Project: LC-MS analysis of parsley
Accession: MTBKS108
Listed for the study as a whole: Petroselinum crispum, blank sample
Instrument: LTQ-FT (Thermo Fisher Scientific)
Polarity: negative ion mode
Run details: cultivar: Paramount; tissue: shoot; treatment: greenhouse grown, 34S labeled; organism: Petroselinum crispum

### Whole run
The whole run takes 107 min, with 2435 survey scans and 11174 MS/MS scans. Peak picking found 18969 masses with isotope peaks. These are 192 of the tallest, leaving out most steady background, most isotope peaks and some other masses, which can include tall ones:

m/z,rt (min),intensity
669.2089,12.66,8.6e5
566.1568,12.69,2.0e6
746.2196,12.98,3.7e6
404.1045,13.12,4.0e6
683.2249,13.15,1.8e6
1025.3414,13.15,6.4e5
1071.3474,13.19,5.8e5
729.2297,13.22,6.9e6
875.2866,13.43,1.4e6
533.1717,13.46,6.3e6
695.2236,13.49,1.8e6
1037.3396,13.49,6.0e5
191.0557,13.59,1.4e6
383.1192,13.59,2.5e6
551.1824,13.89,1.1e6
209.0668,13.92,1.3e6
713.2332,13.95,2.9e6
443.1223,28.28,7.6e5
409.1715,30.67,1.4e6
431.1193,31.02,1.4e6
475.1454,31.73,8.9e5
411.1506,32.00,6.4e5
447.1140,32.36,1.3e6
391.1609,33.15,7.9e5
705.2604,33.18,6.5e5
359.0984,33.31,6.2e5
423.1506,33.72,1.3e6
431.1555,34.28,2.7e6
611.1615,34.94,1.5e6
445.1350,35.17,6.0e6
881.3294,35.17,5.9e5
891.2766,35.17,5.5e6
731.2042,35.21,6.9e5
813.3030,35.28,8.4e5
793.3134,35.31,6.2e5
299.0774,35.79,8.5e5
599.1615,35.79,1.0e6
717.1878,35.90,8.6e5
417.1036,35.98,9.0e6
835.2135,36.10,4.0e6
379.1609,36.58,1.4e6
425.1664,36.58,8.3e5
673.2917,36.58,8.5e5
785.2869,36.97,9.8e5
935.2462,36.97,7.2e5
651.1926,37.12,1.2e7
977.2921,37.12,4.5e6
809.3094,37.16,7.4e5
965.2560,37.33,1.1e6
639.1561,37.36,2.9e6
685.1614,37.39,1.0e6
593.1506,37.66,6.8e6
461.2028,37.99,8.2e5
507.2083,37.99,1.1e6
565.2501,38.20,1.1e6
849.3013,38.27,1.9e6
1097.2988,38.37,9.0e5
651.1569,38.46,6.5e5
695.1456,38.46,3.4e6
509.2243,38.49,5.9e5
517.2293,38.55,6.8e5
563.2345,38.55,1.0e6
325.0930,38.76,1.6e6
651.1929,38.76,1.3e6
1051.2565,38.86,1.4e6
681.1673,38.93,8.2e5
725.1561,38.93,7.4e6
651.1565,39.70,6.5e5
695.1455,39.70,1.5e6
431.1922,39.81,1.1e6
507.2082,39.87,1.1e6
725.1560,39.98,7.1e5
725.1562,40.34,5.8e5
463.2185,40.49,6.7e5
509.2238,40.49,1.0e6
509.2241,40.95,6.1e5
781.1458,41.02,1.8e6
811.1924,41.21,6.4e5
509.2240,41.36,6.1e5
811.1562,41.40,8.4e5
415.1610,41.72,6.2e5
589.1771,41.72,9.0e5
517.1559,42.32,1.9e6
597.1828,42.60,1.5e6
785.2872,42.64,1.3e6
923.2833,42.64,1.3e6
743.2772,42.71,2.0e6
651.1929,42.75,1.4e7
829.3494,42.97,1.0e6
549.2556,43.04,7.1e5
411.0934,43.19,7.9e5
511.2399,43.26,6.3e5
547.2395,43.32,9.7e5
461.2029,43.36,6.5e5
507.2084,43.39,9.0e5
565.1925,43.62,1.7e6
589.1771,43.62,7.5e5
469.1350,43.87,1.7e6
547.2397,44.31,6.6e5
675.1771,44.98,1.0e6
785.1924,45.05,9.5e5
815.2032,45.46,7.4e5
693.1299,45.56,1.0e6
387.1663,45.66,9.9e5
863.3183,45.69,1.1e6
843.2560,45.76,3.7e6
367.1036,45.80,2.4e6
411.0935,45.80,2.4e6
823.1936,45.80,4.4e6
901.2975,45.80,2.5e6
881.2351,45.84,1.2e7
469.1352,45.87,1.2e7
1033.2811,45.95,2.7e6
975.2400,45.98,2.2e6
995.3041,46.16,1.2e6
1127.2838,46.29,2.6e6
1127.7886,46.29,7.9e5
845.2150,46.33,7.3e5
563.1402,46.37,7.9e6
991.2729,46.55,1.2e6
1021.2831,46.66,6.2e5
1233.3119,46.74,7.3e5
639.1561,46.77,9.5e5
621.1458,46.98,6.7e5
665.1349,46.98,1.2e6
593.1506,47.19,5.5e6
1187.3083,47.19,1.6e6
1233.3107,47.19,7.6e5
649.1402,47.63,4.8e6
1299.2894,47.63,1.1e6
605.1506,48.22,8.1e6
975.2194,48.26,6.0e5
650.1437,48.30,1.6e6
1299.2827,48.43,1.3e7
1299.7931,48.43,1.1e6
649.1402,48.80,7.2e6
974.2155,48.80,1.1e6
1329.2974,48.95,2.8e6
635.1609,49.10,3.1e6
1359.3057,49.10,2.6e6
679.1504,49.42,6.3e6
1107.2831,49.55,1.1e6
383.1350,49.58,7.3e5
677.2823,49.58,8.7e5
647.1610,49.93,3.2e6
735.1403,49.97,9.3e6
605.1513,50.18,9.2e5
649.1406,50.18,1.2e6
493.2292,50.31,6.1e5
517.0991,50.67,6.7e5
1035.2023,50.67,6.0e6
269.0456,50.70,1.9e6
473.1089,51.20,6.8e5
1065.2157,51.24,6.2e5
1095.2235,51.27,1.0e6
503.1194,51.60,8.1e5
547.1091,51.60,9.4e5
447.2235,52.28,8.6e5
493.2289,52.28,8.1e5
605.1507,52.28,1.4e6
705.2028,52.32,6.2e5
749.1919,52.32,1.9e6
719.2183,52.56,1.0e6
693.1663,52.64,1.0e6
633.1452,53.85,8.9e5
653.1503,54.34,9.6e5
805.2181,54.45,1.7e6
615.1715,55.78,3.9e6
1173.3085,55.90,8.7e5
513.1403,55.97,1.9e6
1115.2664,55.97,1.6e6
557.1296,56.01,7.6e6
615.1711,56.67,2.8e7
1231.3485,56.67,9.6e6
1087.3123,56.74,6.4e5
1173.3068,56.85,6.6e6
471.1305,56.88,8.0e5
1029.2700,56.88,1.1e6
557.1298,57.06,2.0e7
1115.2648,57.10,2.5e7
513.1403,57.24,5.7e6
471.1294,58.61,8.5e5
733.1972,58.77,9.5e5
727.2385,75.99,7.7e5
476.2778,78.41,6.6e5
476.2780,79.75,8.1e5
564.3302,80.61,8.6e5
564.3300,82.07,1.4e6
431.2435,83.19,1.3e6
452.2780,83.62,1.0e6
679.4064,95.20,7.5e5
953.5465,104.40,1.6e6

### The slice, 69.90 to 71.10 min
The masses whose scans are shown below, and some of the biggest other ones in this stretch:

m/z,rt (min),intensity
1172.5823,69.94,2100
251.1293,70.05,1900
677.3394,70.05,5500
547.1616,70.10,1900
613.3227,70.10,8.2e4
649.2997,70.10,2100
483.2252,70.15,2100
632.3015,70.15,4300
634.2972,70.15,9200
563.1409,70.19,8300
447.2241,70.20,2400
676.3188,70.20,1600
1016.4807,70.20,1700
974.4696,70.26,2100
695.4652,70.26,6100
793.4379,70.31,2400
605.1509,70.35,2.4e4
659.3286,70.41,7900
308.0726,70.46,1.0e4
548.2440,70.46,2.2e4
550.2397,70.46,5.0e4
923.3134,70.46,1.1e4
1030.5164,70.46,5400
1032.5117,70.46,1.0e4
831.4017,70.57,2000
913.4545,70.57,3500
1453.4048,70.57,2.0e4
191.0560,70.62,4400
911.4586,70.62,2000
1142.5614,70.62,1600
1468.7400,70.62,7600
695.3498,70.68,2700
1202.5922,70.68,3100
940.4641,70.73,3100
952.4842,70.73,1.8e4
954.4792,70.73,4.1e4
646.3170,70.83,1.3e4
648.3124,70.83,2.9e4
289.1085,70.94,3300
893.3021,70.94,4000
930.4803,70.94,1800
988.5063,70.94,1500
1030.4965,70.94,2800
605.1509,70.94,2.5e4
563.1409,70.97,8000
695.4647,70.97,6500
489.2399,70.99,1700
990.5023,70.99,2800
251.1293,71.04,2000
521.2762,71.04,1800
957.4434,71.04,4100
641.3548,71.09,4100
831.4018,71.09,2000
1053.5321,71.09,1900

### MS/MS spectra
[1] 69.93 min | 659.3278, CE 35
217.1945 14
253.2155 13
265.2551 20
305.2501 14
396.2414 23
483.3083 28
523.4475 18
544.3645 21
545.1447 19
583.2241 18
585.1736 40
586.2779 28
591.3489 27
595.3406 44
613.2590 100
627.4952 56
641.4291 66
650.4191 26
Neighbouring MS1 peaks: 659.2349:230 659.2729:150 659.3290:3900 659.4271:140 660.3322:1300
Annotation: Best ion formula, uncertain: C32H51O14-. This ion alone may not settle the call. Some main peaks are unassigned, so the spectrum may be mixed.

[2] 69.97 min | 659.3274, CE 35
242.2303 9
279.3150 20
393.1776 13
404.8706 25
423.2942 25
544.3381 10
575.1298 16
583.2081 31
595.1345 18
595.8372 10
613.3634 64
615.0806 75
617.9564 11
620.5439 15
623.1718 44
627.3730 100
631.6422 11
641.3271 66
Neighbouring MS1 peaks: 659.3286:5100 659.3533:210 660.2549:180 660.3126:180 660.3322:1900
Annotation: Best ion formula, uncertain: C32H51O14-. This ion alone may not settle the call. Some main peaks are unassigned, so the spectrum may be mixed.

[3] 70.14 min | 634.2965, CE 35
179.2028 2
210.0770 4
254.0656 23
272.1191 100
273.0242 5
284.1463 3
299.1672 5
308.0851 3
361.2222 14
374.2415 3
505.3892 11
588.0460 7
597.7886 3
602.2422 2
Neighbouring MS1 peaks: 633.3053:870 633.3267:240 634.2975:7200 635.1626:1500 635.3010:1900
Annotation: Not annotated.

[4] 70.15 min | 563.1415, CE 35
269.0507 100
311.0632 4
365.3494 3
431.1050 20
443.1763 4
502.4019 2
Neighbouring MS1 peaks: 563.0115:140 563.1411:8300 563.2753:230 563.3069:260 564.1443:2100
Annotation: Apiin, C26H28O14, [M-H]-, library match (level 2). SMILES O=c1cc(-c2ccc(O)cc2)oc2cc(OC3OC(CO)C(O)C(O)C3OC3OCC(O)(CO)C3O)cc(O)c12 Isomers are not excluded. Compound class: Phenylpropanoids and polyketides > Flavonoids.
Annotated peaks: 269.0507 C8H13O10-

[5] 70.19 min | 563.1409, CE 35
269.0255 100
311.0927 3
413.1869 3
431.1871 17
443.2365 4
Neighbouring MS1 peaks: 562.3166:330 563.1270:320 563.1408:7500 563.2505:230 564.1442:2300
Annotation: Ion C26H27O14-, likely [M-H]- of C26H28O14; structure open. This scan alone may not settle the call. Estimated probability 0.91.

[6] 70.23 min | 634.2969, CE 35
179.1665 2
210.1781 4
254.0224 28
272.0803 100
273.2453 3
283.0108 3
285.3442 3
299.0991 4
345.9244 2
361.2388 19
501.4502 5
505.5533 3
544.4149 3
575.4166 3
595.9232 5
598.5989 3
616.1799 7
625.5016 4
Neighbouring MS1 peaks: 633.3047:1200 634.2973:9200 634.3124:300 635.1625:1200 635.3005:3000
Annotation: Tentative formulas, best first: C31H44N3O11- 0.14.

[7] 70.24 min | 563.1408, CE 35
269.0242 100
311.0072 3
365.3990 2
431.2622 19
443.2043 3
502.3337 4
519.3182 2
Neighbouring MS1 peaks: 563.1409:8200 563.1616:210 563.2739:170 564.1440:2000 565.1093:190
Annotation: Ion formula C26H27O14-; adduct and structure open. This scan alone may not settle the call. Estimated probability 0.93.

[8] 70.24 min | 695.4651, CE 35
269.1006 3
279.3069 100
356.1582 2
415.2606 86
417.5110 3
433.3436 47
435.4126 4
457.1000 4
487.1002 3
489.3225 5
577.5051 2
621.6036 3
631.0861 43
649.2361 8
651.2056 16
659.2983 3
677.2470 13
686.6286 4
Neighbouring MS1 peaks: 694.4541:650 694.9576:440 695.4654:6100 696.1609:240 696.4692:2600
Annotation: Tentative formulas, best first: C39H68O8P- 0.92. If right, neutral C39H69O8P, [M-H]-. Under C39H68O8P-: assigned ions: 433.3436 C24H50O4P-, 415.2606 C22H40O5P-, 279.3069 C20H39-.

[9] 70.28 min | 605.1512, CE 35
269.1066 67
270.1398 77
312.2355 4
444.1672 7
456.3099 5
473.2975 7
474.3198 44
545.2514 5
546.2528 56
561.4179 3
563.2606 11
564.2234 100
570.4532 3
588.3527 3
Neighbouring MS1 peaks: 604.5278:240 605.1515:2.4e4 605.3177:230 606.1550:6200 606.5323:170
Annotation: Best ion formula, uncertain: C28H29O15-. This scan alone may not settle the call. Some main peaks are unassigned, so the spectrum may be mixed.

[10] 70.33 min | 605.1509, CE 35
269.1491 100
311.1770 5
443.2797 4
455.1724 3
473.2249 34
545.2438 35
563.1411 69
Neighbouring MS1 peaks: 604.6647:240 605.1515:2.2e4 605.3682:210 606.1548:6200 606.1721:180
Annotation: Best ion formula, uncertain: C28H29O15-. This scan alone may not settle the call. Some main peaks are unassigned, so the spectrum may be mixed.

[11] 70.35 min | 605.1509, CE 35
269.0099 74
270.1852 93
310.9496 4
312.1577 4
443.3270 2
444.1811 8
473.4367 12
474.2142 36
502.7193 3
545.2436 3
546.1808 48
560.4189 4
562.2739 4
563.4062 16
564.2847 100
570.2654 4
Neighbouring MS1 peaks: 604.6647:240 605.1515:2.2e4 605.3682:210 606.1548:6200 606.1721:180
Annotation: Best ion formula, uncertain: C28H29O15-. Some main peaks are unassigned, so the spectrum may be mixed.

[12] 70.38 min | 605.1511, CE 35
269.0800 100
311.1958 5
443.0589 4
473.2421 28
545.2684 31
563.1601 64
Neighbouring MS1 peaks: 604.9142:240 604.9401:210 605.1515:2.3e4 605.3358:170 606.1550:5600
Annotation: Best ion formula, uncertain: C28H29O15-. This scan alone may not settle the call. Some main peaks are unassigned, so the spectrum may be mixed.

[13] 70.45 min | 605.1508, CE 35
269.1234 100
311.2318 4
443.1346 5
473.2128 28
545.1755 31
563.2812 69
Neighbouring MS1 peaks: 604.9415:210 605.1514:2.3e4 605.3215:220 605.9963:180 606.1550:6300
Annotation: Best ion formula, uncertain: C28H29O15-. This scan alone may not settle the call. Some main peaks are unassigned, so the spectrum may be mixed.

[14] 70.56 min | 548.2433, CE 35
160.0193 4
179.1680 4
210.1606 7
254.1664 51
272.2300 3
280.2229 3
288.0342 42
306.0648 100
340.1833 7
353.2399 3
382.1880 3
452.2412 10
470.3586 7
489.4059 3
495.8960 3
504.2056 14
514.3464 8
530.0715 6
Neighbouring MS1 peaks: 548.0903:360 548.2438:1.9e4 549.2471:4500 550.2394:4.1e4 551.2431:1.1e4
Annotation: Tentative formulas, best first: C27H38N3O7S- 0.24.

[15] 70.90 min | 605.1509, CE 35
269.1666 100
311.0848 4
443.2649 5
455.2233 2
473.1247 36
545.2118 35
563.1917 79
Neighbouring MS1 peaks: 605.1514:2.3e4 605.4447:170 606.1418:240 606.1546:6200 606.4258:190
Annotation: Best ion formula, uncertain: C28H29O15-. This scan alone may not settle the call. Some main peaks are unassigned, so the spectrum may be mixed.

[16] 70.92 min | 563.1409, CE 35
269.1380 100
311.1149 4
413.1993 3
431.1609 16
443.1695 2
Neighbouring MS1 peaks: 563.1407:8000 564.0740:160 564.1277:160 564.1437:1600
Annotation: Ion formula C26H27O14-; adduct and structure open. This scan alone may not settle the call.

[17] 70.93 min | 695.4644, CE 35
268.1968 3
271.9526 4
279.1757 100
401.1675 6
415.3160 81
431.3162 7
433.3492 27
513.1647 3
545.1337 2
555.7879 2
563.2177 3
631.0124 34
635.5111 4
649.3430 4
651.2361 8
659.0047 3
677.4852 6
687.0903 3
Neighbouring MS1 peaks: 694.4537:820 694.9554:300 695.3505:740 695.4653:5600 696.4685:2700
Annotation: Best ion formula, uncertain: C39H68O8P-. This scan alone may not settle the call.

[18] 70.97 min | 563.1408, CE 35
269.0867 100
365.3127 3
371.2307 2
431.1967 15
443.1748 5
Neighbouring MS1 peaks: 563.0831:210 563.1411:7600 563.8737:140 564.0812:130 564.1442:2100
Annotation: Ion C26H27O14-, likely [M-H]- of C26H28O14; structure open. This scan alone may not settle the call. Estimated probability 0.87.
Annotated peaks: 269.0867 C9H17O9-
Chance of each structure for C26H28O14 [M-H]-: Apiin, O=c1cc(-c2ccc(O)cc2)oc2cc(OC3OC(CO)C(O)C(O)C3OC3OCC(O)(CO)C3O)cc(O)c12: 0.16 | none of these: 0.84

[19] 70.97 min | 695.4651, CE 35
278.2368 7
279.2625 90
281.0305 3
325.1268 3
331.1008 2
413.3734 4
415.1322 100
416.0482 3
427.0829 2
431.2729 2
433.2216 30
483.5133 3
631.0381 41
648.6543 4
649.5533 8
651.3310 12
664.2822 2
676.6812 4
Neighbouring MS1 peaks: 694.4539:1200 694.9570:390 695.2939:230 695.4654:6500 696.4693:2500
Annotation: Best ion formula, uncertain: C39H68O8P-. This scan alone may not settle the call. Some main peaks are unassigned, so the spectrum may be mixed.

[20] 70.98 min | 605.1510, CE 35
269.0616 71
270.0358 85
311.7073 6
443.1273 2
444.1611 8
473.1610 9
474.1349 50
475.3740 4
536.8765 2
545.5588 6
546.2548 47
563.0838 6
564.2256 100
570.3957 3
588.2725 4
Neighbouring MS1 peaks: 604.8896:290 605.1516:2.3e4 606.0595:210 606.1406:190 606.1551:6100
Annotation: Best ion formula, uncertain: C28H29O15-. This scan alone may not settle the call.

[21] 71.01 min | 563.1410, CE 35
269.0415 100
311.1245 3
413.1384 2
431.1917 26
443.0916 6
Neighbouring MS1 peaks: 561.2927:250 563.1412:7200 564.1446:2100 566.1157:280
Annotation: Ion formula C26H27O14-; adduct and structure open. This scan alone may not settle the call.

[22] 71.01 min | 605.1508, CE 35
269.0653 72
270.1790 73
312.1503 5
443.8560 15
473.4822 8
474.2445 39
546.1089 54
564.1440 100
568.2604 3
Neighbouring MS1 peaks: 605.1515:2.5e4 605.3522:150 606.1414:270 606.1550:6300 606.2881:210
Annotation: Best ion formula, uncertain: C28H29O15-. Some main peaks are unassigned, so the spectrum may be mixed.

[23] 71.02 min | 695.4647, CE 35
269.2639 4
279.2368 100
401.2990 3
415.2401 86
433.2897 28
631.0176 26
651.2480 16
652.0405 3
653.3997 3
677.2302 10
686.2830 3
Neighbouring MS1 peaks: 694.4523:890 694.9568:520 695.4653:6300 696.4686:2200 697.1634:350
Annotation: Best ion formula, uncertain: C39H68O8P-. Some main peaks are unassigned, so the spectrum may be mixed.

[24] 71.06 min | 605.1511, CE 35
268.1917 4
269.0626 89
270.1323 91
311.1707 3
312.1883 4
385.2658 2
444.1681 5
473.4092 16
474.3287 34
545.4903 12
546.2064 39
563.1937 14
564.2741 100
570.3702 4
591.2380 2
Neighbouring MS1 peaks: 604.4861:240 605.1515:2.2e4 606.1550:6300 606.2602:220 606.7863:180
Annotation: Best ion formula, uncertain: C28H29O15-. Some main peaks are unassigned, so the spectrum may be mixed.

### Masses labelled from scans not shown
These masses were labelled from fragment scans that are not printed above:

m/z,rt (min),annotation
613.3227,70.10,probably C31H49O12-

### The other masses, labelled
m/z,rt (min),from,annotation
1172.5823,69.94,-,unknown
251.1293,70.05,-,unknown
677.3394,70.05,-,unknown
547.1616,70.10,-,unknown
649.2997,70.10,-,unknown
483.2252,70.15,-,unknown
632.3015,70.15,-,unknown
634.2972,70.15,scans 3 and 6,unknown
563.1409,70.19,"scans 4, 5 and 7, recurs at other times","putatively Apiin or an isomer, C26H28O14 [M-H]- (perhaps background, or a peak's tail)"
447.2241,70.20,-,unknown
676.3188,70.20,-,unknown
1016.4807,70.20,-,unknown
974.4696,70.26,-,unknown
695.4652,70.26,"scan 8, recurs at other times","unknown (perhaps background, or a peak's tail)"
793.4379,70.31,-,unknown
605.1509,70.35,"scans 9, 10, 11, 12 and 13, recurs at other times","tentatively C28H29O15- (the spectrum may be mixed) (perhaps background, or a peak's tail)"
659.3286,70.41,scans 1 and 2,tentatively C32H51O14- (the spectrum may be mixed)
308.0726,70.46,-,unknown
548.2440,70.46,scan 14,unknown
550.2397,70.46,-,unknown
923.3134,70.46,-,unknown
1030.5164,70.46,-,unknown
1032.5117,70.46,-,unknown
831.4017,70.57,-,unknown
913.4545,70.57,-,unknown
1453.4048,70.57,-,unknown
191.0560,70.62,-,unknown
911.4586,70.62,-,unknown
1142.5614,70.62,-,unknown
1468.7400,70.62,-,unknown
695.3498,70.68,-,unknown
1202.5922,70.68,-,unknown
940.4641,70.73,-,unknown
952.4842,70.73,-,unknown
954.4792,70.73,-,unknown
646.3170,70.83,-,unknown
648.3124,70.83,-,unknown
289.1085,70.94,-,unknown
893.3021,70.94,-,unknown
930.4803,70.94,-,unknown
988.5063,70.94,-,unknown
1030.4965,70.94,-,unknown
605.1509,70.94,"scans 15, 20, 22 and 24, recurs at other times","tentatively C28H29O15- (the spectrum may be mixed) (perhaps background, or a peak's tail)"
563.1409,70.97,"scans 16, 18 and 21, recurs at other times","probably C26H28O14 [M-H]- (perhaps background, or a peak's tail)"
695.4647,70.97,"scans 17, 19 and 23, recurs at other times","tentatively C39H68O8P- (perhaps background, or a peak's tail)"
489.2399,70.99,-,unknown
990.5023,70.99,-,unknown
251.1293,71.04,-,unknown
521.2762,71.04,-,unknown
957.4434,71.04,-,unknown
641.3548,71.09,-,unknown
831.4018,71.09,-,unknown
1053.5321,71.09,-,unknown